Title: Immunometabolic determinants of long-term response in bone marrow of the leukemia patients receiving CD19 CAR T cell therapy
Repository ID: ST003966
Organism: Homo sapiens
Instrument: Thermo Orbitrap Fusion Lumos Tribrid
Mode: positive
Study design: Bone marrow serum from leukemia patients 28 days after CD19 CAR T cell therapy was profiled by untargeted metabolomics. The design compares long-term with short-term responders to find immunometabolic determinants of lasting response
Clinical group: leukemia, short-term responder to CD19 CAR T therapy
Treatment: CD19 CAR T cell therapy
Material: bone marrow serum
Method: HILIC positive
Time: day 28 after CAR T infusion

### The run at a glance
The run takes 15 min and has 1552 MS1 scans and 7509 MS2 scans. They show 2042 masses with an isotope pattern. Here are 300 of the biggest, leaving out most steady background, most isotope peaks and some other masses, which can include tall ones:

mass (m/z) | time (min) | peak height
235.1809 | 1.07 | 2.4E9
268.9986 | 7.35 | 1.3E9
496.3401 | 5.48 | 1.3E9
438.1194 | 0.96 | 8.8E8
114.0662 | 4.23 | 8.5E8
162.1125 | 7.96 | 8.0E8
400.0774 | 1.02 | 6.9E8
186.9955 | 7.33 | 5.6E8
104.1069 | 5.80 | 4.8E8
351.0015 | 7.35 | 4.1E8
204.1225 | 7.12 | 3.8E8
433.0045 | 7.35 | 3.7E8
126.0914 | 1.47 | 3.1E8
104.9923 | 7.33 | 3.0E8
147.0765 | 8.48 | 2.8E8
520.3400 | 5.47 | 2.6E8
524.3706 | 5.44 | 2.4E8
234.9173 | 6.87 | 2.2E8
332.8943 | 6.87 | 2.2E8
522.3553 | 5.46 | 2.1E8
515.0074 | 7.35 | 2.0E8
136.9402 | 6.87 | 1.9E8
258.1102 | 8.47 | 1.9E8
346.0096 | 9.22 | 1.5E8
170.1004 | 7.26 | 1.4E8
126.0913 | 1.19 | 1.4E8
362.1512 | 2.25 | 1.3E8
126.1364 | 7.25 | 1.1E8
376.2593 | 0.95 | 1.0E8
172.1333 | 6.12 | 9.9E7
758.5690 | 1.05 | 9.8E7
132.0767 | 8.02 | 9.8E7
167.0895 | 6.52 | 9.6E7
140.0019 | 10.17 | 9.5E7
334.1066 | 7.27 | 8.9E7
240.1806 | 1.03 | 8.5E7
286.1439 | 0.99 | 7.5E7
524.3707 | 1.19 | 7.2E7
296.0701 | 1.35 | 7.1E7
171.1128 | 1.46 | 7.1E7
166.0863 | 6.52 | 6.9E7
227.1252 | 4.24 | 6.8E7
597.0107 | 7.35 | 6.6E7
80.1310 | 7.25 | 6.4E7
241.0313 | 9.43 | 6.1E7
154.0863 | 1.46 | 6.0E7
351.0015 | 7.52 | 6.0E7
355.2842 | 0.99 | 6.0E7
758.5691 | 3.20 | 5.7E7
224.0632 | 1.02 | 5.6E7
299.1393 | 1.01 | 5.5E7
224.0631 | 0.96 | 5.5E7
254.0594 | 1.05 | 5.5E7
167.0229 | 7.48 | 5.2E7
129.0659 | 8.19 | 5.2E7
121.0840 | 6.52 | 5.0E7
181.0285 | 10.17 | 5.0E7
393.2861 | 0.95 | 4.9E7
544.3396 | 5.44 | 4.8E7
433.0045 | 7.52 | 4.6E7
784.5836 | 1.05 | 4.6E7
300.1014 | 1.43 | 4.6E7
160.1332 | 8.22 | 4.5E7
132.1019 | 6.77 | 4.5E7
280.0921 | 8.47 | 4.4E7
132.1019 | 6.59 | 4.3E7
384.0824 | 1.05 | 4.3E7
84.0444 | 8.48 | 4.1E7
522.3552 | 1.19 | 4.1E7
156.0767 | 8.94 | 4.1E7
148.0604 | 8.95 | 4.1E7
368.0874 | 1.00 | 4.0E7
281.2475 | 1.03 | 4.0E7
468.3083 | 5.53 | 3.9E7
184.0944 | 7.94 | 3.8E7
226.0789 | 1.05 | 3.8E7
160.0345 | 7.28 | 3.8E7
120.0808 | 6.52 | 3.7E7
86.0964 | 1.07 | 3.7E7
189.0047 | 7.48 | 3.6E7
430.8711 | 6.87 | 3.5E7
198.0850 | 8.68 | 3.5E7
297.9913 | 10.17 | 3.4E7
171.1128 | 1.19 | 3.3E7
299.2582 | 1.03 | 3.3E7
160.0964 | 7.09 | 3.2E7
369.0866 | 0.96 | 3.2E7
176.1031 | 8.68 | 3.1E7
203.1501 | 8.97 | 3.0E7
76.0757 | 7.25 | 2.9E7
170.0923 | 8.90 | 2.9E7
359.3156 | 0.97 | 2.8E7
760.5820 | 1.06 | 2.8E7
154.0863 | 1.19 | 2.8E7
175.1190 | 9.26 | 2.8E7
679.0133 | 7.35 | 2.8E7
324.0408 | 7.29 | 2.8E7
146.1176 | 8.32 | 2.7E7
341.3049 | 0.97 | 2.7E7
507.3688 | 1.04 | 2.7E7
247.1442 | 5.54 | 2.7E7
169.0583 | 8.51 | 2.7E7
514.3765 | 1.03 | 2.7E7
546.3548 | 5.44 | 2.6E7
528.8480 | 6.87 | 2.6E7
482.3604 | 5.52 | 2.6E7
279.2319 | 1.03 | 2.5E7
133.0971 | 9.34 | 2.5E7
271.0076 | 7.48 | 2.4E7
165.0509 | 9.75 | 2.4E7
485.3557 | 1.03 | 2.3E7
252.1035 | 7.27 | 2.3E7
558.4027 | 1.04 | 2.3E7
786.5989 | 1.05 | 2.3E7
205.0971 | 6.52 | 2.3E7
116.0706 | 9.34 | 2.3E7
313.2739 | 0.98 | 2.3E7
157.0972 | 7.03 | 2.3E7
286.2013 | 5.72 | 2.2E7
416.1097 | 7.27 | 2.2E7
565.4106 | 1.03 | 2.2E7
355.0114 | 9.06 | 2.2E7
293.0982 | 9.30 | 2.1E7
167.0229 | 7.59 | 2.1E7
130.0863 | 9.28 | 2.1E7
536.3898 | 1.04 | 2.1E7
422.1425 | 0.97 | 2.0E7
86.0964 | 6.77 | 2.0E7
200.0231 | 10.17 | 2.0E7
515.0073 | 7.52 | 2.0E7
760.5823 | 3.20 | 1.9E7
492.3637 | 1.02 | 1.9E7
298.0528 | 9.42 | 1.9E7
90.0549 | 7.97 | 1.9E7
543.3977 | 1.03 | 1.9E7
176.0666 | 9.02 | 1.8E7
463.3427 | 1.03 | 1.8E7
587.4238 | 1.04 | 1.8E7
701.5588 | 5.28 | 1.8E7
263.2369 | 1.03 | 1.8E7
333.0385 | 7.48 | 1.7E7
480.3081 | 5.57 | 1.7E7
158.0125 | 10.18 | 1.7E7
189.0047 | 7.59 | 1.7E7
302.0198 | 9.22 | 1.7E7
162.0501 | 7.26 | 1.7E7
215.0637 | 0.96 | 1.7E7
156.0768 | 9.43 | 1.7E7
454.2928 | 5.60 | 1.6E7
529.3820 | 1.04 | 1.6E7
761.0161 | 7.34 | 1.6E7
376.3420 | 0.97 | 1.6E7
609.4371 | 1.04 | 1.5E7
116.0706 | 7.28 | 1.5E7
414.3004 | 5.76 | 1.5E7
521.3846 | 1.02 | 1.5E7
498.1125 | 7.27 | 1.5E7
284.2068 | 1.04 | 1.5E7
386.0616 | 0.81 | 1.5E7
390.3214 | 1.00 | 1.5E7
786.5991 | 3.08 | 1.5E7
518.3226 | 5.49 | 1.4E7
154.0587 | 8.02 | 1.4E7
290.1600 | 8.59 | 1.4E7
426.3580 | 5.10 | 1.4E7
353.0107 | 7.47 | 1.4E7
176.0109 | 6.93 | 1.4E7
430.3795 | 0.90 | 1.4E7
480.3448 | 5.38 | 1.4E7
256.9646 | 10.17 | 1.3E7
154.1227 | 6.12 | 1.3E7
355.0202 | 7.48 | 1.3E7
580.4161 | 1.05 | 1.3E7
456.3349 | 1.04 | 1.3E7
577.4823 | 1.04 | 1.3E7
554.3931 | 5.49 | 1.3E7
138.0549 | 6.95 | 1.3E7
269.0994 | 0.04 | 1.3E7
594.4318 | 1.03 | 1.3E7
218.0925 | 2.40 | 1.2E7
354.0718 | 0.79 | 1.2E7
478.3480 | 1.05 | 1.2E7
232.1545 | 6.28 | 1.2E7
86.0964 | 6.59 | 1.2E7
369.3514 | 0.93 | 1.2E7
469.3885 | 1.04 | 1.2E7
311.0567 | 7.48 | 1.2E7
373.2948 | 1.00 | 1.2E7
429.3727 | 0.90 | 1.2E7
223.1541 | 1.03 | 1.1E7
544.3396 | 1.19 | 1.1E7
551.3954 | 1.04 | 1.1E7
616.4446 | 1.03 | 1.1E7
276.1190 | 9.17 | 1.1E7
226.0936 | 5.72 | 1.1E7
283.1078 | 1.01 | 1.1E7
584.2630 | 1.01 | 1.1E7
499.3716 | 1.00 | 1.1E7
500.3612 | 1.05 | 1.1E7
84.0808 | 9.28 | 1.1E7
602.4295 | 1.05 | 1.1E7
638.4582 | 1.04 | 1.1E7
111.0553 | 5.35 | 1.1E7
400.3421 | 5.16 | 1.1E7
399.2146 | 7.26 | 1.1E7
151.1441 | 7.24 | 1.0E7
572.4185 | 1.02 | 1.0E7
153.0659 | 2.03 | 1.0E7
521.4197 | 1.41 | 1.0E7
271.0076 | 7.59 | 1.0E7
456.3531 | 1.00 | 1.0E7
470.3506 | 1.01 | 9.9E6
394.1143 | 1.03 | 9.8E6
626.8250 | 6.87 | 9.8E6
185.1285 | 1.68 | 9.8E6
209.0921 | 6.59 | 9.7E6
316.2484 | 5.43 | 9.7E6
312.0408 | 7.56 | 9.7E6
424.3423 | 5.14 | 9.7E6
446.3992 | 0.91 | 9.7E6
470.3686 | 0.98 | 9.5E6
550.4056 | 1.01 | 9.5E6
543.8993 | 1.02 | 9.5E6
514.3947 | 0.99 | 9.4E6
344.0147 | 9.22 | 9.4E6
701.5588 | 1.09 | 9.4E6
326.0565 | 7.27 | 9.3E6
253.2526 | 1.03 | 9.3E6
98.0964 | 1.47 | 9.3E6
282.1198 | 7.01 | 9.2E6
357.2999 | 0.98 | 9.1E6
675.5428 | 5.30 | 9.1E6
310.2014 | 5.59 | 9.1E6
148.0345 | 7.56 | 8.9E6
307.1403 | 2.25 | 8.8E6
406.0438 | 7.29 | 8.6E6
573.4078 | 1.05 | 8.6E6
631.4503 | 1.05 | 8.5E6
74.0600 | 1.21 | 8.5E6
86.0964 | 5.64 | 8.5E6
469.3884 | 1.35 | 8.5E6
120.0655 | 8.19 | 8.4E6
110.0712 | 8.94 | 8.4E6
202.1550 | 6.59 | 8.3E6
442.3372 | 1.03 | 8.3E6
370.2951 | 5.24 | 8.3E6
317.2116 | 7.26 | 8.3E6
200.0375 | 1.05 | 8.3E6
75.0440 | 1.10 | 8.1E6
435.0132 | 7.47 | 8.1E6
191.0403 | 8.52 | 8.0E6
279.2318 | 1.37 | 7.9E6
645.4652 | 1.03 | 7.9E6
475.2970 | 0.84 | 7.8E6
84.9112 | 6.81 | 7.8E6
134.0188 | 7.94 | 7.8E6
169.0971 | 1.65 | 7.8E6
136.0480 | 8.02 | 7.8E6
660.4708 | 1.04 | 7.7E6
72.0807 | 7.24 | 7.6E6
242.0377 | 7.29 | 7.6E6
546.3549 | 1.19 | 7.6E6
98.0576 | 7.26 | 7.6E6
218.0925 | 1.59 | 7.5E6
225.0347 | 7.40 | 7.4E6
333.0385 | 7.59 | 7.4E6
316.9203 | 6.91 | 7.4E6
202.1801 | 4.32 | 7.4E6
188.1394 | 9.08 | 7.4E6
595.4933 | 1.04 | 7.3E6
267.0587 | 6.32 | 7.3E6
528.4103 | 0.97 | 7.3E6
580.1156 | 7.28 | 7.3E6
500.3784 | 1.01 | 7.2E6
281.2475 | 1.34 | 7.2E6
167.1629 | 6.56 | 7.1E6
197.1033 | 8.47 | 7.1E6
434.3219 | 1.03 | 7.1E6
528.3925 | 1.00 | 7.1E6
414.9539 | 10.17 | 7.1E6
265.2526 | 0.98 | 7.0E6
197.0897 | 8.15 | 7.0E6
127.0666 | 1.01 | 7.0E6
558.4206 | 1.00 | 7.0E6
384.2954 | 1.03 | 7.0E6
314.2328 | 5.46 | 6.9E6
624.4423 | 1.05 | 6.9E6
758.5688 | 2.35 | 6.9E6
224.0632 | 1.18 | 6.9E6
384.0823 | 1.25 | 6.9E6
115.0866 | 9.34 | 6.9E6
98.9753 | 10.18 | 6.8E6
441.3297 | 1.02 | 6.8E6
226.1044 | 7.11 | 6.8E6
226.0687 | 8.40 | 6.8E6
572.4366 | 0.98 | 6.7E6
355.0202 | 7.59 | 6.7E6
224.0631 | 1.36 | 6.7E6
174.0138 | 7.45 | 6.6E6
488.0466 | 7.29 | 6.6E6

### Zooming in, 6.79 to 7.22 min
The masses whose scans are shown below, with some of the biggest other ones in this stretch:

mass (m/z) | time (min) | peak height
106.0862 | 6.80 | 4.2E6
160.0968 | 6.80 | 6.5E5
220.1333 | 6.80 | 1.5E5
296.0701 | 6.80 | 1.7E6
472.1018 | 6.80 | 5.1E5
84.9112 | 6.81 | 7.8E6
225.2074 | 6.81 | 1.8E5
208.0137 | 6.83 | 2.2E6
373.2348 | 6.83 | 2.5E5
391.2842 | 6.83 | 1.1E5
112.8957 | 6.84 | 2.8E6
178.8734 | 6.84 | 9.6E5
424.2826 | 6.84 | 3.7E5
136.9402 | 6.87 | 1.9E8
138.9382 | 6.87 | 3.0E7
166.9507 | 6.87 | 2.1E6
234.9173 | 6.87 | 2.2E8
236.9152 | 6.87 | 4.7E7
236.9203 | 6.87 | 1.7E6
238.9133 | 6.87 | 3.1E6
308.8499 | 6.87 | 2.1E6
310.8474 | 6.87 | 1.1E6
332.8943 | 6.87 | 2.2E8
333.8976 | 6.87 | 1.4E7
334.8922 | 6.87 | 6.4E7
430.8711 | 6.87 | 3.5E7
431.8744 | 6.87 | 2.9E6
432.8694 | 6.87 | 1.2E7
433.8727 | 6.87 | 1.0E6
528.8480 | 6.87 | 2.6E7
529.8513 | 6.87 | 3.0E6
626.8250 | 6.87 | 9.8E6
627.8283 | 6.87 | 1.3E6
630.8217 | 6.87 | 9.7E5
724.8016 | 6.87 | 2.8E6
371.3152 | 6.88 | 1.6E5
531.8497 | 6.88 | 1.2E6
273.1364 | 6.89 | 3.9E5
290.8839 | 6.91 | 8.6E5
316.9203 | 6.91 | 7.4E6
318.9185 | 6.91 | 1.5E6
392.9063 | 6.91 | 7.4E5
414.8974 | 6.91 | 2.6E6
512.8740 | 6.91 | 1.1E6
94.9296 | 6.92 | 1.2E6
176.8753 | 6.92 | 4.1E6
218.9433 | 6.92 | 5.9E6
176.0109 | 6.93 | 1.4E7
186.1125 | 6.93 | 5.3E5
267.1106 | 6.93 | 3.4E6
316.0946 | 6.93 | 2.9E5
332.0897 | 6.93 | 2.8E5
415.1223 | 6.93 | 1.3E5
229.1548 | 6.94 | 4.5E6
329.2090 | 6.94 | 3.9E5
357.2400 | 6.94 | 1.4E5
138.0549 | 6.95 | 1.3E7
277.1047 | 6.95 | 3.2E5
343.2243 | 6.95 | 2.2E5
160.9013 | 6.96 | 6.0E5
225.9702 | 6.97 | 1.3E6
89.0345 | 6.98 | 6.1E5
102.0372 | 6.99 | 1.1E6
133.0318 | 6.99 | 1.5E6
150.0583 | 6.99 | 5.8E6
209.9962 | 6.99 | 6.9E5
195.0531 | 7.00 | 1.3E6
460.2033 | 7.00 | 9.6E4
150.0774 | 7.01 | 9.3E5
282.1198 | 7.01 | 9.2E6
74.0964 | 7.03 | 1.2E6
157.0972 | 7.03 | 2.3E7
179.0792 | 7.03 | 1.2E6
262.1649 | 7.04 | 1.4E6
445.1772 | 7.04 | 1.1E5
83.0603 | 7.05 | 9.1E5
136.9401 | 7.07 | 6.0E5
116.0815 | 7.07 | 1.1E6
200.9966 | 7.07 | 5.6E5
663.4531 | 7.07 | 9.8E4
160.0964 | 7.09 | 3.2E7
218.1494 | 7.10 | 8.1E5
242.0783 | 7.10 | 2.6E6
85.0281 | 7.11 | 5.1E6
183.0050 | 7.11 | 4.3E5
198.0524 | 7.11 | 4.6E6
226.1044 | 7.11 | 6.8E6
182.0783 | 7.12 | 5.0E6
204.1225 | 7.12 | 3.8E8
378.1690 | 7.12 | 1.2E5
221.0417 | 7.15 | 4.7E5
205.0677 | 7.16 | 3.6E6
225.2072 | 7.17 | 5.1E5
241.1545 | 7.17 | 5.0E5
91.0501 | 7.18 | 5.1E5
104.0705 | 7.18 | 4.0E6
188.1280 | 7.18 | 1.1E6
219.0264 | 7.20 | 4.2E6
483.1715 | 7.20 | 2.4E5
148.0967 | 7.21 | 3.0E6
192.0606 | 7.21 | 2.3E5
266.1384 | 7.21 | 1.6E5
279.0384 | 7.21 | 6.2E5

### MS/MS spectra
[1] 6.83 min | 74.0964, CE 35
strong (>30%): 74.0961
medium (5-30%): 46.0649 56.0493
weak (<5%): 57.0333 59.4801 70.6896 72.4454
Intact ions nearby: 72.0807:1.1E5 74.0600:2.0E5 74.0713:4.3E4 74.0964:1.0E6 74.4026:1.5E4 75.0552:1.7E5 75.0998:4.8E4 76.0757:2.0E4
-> Composition C4H12N+; not identified further. Likely class: Organonitrogen compounds.
Peak assignments: 46.0649 C2H8N+ (loss of C2H4) | 74.0961 precursor

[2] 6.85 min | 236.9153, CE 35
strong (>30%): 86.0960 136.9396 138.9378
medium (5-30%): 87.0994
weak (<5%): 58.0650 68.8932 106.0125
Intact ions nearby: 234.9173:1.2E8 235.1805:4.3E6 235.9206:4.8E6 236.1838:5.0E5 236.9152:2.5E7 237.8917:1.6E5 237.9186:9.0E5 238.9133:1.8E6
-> Mass differences fit H3PO4 to 138.9378.

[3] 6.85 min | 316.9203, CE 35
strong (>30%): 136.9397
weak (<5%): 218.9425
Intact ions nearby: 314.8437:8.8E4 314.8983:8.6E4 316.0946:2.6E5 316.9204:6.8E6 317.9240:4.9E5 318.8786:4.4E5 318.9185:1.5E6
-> Reads as salt cluster ion (C4H9O8PNaK2+).

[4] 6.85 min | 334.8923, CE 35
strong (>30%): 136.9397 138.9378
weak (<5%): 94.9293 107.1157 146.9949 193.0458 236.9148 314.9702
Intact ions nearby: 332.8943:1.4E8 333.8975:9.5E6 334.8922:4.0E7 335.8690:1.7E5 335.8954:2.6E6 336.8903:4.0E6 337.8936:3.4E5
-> Reads as inorganic or metal-containing ion.

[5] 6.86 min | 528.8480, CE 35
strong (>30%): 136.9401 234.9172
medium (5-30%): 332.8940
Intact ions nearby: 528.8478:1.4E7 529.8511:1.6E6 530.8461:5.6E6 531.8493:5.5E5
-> Reads as inorganic or metal-containing ion.

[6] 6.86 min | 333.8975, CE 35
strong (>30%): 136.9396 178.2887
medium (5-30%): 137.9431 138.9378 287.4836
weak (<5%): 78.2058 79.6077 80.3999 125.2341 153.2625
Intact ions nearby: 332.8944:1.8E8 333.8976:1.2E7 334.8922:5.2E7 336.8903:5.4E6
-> Reads as inorganic or metal-containing ion.

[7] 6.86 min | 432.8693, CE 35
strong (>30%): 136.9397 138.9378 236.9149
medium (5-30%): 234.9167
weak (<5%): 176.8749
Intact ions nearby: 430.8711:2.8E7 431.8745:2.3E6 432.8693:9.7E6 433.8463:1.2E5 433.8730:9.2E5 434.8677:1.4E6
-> Reads as inorganic or metal-containing ion.

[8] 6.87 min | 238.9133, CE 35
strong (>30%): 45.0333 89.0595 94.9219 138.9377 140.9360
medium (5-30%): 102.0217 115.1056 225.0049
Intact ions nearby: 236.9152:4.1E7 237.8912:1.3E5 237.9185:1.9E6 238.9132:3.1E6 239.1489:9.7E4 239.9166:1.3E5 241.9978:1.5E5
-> Reads as inorganic or metal-containing ion.

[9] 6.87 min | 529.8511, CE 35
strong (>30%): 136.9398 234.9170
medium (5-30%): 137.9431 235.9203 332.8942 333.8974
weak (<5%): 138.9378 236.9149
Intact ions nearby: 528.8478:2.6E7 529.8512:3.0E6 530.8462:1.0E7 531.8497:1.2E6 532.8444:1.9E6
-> Reads as inorganic or metal-containing ion.

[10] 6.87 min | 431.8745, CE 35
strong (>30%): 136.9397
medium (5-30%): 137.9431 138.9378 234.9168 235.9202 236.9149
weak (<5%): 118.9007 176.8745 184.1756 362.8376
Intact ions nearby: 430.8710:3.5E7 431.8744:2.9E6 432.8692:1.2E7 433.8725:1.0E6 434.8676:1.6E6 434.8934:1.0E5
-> Reads as inorganic or metal-containing ion.

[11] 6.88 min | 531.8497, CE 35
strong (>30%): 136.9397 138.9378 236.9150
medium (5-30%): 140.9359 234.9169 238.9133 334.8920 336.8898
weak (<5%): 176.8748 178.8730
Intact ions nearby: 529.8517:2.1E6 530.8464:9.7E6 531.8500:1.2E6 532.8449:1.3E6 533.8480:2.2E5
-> Reads as inorganic or metal-containing ion.

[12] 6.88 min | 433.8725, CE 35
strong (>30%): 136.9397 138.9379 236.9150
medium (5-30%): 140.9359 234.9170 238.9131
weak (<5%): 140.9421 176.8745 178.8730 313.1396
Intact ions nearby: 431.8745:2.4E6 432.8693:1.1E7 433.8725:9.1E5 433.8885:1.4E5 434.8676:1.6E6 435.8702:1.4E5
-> Reads as inorganic or metal-containing ion.

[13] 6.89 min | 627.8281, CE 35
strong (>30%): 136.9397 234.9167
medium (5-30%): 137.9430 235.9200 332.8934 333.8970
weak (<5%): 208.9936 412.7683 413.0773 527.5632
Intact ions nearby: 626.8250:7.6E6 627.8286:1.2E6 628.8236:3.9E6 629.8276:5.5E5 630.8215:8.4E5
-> Reads as inorganic or metal-containing ion.

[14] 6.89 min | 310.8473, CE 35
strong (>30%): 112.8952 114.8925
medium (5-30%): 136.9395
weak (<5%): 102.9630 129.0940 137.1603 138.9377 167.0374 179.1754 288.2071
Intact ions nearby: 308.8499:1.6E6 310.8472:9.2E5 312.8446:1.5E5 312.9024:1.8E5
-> Reads as inorganic or metal-containing ion.

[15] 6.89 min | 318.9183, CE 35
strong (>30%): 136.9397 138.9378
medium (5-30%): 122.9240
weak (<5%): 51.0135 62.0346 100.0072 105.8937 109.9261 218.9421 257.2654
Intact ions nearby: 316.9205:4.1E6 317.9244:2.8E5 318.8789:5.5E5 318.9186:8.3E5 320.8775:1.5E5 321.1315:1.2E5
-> Reads as inorganic or metal-containing ion. This scan alone may not settle the call.

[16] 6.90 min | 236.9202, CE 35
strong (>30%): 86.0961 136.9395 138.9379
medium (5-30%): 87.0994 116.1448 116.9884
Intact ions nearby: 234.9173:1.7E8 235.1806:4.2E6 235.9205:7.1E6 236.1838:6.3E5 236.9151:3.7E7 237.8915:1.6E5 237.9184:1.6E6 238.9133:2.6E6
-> Reads as inorganic or metal-containing ion. The spectrum may be mixed.

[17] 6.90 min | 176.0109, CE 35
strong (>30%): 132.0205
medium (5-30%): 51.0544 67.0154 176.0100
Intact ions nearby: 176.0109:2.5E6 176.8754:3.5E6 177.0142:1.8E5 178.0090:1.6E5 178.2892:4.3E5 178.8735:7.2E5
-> Ion C7H7KNO2+, likely [M+K]+ of C7H7NO2; structure open. Likely class: Pyridines and derivatives. This ion alone may not settle the call.
Peak assignments: 132.0205 C6H7KN+ (loss of CO2) | 176.0100 precursor

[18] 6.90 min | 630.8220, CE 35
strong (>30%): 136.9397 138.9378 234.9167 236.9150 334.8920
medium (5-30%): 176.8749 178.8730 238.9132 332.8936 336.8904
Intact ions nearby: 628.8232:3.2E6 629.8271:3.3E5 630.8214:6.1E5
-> Reads as inorganic or metal-containing ion.

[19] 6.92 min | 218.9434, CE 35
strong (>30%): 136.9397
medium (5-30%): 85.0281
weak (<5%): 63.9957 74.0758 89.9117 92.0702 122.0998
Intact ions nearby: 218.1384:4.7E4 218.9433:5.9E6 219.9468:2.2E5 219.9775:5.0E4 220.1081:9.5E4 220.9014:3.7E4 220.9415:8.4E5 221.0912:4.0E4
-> Reads as salt cluster ion (C2H6O6PNaK+). This scan alone may not settle the call.

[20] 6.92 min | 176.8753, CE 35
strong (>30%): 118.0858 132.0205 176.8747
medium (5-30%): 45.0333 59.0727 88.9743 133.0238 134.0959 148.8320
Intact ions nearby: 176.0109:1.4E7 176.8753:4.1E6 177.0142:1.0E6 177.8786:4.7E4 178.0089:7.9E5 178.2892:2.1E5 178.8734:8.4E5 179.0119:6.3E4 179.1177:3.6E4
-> Not annotated.

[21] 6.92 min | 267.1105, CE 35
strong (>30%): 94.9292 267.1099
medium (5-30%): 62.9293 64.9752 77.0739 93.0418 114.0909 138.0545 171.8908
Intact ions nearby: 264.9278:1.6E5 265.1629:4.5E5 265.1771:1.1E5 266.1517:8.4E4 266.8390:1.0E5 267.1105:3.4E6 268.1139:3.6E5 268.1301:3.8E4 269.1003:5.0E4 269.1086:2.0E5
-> Composition C11H20KN2O3+; not identified further. This ion alone may not settle the call.

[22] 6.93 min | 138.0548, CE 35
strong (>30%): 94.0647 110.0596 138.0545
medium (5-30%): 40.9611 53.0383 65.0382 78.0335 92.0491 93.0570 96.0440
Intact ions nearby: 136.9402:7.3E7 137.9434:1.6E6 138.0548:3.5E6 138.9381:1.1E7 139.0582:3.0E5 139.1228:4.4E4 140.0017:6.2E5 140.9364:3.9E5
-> Appears at about the same time as scan 17, and the two masses fit one molecule, C7H7NO2, as [M+K]+ there and [M+H]+ here. The ion is then C7H8NO2+.
Peak assignments: 53.0383 C4H5+ (loss of C3H3NO2) | 65.0382 C5H5+ (loss of C2H3NO2) | 78.0335 C5H4N+ (loss of C2H4O2) | 92.0491 C6H6N+ (loss of CH2O2) | 94.0647 C6H8N+ (loss of CO2) | 96.0440 C5H6NO+ (loss of C2H2O) | 110.0596 C6H8NO+ (loss of CO) | 138.0545 precursor

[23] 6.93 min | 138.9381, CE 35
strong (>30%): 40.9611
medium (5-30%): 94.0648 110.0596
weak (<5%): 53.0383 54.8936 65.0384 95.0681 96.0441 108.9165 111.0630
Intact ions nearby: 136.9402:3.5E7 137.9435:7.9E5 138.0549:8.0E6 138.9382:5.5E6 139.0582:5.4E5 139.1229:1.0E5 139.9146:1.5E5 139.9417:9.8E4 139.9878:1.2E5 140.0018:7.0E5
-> Mass differences fit H3PO4 to 40.9611.

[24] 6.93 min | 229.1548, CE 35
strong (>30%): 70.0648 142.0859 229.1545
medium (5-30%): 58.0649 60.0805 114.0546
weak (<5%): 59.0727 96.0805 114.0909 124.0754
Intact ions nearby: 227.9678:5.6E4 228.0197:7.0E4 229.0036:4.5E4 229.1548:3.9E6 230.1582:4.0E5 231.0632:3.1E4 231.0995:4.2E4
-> Composition C11H21N2O3+; not identified further. Likely class: Carboxylic acids and derivatives.
Peak assignments: 58.0649 C3H8N+ (loss of C8H13NO3) | 60.0805 C3H10N+ (loss of C8H11NO3) | 70.0648 C4H8N+ (loss of C7H13NO3) | 96.0805 C6H10N+ (loss of C5H11NO3) | 114.0546 C5H8NO2+ (loss of C6H13NO) | 124.0754 C7H10NO+ (loss of C4H11NO2) | 142.0859 C7H12NO2+ (loss of C4H9NO) | 229.1545 precursor

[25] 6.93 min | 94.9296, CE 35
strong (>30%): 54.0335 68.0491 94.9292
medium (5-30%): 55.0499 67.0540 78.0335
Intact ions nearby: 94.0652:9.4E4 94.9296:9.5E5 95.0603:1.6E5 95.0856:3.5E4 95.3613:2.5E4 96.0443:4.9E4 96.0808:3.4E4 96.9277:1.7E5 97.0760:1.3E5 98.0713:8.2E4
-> Unassigned.

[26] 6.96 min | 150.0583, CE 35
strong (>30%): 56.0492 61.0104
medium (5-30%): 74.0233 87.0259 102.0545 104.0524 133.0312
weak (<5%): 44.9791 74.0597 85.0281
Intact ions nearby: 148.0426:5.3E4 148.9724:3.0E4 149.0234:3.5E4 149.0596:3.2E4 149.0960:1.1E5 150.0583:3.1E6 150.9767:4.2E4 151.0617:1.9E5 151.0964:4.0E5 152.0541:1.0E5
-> C5H11NO2S, seen as [M+H]+. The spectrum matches Methionine, CSCCC(N)C(=O)O (MSI level 2). Class: Organic acids and derivatives / Carboxylic acids and derivatives.
Peak assignments: 44.9791 CHS+ (loss of C4H11NO2) | 56.0492 C3H6N+ (loss of C2H6O2S) | 61.0104 C2H5S+ (loss of C3H7NO2) | 74.0233 C2H4NO2+ (loss of C3H8S) | 85.0281 C4H5O2+ | 87.0259 C4H7S+ (loss of CH5NO2) | 102.0545 C4H8NO2+ (loss of CH4S) | 104.0524 C4H10NS+ (loss of CH2O2) | 133.0312 C5H9O2S+ (loss of NH3)

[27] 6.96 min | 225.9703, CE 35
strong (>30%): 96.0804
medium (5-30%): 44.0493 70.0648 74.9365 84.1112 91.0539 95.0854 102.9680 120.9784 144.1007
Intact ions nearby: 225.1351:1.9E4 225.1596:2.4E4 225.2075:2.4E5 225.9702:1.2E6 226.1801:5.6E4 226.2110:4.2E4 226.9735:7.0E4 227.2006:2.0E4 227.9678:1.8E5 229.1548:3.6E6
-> No confident match or formula.

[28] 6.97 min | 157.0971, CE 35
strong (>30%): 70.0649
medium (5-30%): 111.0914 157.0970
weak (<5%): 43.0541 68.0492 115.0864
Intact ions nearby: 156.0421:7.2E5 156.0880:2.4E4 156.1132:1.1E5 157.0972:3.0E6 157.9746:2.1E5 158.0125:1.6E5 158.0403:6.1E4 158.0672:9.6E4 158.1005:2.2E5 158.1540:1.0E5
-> Ion C7H13N2O2+, likely [M+H]+ of C7H12N2O2; structure open. Likely class: Carboxylic acids and derivatives.
Candidates for C7H12N2O2 [M+H]+, with the chance of each: 4-Homoectoine, CC1=NCCCC(C(=O)O)N1: 0.16 | other: 0.84
Peak assignments: 70.0649 C4H8N+ (loss of C3H5NO2) | 111.0914 C6H11N2+ (loss of CH2O2) | 157.0970 precursor

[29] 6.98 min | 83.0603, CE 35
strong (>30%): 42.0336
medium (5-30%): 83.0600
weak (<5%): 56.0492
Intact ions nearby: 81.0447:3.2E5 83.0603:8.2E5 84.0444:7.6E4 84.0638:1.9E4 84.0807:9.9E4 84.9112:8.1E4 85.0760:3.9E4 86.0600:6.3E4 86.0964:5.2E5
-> Composition C4H7N2+; not identified further.
Peak assignments: 42.0336 C2H4N+ (loss of C2H3N) | 83.0600 precursor

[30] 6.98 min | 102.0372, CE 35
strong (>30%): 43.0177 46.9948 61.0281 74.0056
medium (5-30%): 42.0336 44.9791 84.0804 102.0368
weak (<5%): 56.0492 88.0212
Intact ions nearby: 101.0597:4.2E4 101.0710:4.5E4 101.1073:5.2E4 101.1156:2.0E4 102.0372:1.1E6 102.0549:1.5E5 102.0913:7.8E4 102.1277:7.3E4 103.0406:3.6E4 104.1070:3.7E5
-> Mass differences fit C2H4 to 74.0056. Small ions: 42.0336 C2H4N+.

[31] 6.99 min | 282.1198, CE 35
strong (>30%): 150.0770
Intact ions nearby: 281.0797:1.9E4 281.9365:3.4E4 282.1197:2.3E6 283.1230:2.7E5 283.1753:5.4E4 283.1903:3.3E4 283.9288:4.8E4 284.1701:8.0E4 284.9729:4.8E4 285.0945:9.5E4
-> Composition C11H16N5O4+; not identified further. Likely class: Purine nucleosides. This scan alone may not settle the call.
Peak assignments: 150.0770 C6H8N5+ (loss of C5H8O4)

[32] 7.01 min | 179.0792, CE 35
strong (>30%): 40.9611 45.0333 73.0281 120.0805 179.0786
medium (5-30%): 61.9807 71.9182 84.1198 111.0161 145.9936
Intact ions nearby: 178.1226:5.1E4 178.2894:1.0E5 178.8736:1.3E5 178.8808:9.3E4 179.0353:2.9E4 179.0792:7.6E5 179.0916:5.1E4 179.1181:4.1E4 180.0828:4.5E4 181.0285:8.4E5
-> Comes out with scan 28, and the two masses fit one molecule, C7H12N2O2, as [M+H]+ there and [M+Na]+ here. The ion is then C7H12N2NaO2+.

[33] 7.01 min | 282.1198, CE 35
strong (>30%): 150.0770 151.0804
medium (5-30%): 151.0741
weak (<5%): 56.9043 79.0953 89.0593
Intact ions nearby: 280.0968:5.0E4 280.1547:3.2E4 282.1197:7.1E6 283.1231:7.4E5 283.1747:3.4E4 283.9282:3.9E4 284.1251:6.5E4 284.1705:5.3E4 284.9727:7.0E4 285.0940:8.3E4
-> Composition C11H16N5O4+; not identified further. Likely class: Purine nucleosides.
Peak assignments: 150.0770 C6H8N5+ (loss of C5H8O4)

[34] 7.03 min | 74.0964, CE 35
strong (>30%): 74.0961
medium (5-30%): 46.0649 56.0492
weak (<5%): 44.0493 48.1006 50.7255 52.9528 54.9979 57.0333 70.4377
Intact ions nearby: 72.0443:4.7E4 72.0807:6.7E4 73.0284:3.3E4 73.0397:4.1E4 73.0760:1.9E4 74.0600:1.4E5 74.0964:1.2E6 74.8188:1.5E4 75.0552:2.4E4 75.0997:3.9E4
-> Composition C4H12N+; not identified further.

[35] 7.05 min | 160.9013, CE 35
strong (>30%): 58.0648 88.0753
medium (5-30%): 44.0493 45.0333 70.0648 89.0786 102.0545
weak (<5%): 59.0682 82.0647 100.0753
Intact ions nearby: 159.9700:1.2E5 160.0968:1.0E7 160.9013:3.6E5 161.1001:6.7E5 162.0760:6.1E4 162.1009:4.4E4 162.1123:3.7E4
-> No confident match or formula. The spectrum may be mixed.

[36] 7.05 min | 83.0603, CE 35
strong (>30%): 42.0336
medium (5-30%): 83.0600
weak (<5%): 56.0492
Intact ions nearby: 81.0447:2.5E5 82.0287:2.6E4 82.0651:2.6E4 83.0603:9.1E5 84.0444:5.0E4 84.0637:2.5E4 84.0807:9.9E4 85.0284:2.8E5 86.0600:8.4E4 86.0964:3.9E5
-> Composition C4H7N2+; not identified further.
Peak assignments: 42.0336 C2H4N+ (loss of C2H3N) | 83.0600 precursor

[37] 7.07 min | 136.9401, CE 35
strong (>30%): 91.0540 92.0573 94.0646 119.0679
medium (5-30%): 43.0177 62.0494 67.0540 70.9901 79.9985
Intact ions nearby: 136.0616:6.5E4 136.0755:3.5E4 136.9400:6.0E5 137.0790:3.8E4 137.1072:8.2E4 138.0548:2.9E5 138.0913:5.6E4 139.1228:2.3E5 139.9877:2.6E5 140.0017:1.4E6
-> Not annotated.

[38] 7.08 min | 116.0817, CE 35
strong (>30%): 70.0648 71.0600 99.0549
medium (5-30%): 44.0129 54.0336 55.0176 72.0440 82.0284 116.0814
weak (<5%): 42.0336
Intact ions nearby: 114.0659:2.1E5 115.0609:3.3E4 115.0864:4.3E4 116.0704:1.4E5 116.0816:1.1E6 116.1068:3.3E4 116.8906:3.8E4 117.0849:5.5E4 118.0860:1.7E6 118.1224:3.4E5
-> Tentatively 4-amino-4-iminobutanamide, N=C(N)CCC(N)=O (C4H9N3O, [M+H]+).
Candidates for C4H9N3O [M+H]+, with the chance of each: 4-amino-4-iminobutanamide, N=C(N)CCC(N)=O: 0.58 | other: 0.42
Peak assignments: 42.0336 C2H4N+ (loss of C2H6N2O) | 44.0129 CH2NO+ (loss of C3H8N2) | 54.0336 C3H4N+ (loss of CH6N2O) | 55.0176 C3H3O+ (loss of CH7N3) | 71.0600 C3H7N2+ (loss of CH3NO) | 72.0440 C3H6NO+ (loss of CH4N2) | 99.0549 C4H7N2O+ (loss of NH3) | 116.0814 precursor

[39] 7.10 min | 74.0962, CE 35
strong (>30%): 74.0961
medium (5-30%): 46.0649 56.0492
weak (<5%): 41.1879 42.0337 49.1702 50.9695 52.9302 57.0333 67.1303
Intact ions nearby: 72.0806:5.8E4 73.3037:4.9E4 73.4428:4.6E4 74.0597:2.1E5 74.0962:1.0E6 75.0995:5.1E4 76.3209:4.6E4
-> Composition C4H12N+; not identified further. This scan alone may not settle the call.

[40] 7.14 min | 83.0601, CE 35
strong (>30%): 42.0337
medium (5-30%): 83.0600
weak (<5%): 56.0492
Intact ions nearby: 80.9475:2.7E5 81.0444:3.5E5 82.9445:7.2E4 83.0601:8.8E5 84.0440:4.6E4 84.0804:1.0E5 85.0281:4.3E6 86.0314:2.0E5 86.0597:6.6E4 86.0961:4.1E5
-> Composition C4H7N2+; not identified further.
Peak assignments: 42.0337 C2H4N+ (loss of C2H3N) | 83.0600 precursor

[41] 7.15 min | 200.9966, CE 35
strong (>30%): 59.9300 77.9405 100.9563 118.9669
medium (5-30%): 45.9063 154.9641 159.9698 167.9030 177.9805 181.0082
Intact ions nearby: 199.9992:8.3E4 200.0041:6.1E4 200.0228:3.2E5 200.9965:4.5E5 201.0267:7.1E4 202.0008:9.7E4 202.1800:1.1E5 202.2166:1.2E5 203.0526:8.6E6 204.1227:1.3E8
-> Reads as inorganic or metal-containing ion.

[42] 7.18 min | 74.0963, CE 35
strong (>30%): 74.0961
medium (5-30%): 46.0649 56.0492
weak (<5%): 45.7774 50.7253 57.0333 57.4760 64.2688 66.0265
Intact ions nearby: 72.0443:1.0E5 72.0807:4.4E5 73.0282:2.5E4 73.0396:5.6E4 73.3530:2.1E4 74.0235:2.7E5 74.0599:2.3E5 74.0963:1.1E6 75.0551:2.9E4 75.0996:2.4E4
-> Composition C4H12N+; not identified further.

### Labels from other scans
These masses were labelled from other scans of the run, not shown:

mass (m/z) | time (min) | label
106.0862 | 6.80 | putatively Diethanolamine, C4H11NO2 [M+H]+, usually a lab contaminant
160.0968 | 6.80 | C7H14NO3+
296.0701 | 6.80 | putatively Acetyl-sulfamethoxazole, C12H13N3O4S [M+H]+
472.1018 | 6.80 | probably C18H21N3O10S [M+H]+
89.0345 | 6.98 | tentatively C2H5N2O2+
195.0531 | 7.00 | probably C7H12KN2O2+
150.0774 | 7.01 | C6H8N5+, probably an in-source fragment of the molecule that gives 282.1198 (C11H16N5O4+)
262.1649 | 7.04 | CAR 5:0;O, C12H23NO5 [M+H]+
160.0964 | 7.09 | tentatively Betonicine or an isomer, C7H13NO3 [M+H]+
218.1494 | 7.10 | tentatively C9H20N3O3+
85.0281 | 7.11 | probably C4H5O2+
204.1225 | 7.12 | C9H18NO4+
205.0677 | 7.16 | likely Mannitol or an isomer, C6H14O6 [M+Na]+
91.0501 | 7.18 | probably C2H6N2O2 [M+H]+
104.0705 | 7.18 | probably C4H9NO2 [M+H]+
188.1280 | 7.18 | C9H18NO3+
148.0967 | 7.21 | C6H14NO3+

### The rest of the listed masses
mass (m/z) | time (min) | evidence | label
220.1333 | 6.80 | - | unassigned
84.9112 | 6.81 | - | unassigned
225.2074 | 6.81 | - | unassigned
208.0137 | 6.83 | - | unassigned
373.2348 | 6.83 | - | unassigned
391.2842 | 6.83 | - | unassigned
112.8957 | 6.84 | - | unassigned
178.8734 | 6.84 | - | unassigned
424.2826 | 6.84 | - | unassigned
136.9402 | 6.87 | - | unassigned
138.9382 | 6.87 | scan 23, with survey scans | probably an isotope peak of 136.9402
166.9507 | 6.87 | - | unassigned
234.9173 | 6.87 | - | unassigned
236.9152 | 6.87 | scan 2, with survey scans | probably an isotope peak of 234.9173
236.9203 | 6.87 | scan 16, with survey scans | probably an isotope peak of 234.9173
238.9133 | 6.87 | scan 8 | probably an inorganic or metal-containing ion
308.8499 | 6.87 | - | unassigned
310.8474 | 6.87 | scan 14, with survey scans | probably an isotope peak of 308.8499
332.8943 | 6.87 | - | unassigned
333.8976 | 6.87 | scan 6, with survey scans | probably an isotope peak of 332.8943
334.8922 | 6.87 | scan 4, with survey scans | probably an isotope peak of 332.8943
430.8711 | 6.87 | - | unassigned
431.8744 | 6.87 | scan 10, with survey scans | probably an isotope peak of 430.8711
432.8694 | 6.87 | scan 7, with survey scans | probably an isotope peak of 430.8711
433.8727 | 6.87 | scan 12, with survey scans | probably an isotope peak of 430.8711
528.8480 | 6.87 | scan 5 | probably an inorganic or metal-containing ion
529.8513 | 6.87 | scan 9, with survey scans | probably an isotope peak of 528.8480
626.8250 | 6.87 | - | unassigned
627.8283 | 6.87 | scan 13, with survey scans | probably an isotope peak of 626.8250
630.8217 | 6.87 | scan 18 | probably an inorganic or metal-containing ion
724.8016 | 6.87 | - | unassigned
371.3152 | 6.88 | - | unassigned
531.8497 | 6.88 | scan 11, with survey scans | probably an isotope peak of 528.8480
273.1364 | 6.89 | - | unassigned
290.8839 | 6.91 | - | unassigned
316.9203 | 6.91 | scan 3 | probably a salt cluster ion
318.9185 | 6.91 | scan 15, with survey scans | probably an isotope peak of 316.9203
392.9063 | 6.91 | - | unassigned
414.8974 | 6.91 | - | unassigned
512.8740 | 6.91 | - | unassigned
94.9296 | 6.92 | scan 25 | unassigned
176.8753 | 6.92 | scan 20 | unassigned
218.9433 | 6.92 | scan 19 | probably a salt cluster ion
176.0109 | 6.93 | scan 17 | probably C7H7NO2 [M+K]+
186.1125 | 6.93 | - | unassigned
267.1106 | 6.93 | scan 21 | probably C11H20KN2O3+
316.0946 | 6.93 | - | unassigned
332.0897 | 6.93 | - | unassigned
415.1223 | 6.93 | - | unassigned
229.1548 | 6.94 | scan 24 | C11H21N2O3+
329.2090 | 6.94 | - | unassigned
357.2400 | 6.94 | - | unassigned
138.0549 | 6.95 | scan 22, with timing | probably [M+H]+ of the molecule that gives 176.0109 (C7H7NO2)
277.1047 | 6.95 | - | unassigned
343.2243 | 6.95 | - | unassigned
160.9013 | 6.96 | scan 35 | unassigned
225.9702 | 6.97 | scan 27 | unassigned
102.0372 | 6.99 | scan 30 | unassigned
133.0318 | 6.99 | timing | probably [M+H-NH3]+ of the molecule that gives 150.0583 (putatively Methionine)
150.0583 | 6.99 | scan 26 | putatively Methionine, C5H11NO2S [M+H]+
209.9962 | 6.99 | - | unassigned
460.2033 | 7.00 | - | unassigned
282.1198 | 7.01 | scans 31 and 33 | probably C11H16N5O4+
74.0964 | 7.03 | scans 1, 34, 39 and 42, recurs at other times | C4H12N+ (perhaps background, or a peak's tail)
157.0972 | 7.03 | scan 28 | probably C7H12N2O2 [M+H]+
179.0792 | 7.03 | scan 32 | probably C7H12N2NaO2+
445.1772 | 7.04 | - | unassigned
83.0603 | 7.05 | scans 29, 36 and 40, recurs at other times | C4H7N2+ (perhaps background, or a peak's tail)
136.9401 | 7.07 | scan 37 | unassigned
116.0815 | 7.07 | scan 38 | tentatively 4-amino-4-iminobutanamide, C4H9N3O [M+H]+
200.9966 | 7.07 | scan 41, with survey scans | probably an isotope peak of 199.0011
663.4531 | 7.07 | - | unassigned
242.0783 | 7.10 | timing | probably [M+K]+ of the molecule that gives 204.1225 (C9H17NO4)
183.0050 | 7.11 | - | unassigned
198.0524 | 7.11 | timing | probably [M+K]+ of the molecule that gives 160.0964 (tentatively Betonicine or an isomer)
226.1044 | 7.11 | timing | probably [M+Na]+ of the molecule that gives 204.1225 (C9H17NO4)
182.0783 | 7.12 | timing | probably [M+Na]+ of the molecule that gives 160.0964 (tentatively Betonicine or an isomer)
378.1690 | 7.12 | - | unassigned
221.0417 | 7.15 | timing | probably [M+K]+ of the molecule that gives 205.0677 (likely Mannitol or an isomer)
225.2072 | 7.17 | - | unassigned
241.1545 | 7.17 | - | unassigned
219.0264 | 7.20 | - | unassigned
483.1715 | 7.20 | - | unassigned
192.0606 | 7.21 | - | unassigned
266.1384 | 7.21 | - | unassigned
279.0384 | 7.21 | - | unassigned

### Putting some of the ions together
- At 6.93 min, 2 masses probably come from one molecule, C7H7NO2: 176.0109 [M+K]+ and 138.0549 [M+H]+.
- At 6.99 min, 2 masses probably come from one molecule, putatively Methionine (C5H11NO2S): 150.0583 [M+H]+ and 133.0318 [M+H-NH3]+.
- At 7.09 min, 3 masses probably come from one molecule, tentatively Betonicine or an isomer (C7H13NO3): 160.0964 [M+H]+, 182.0783 [M+Na]+ and 198.0524 [M+K]+.
- At 7.12 min, 3 masses probably come from one molecule, C9H17NO4: 204.1225 [M+H]+, 226.1044 [M+Na]+ and 242.0783 [M+K]+.
- At 7.16 min, 2 masses probably come from one molecule, likely Mannitol or an isomer (C6H14O6): 205.0677 [M+Na]+ and 221.0417 [M+K]+.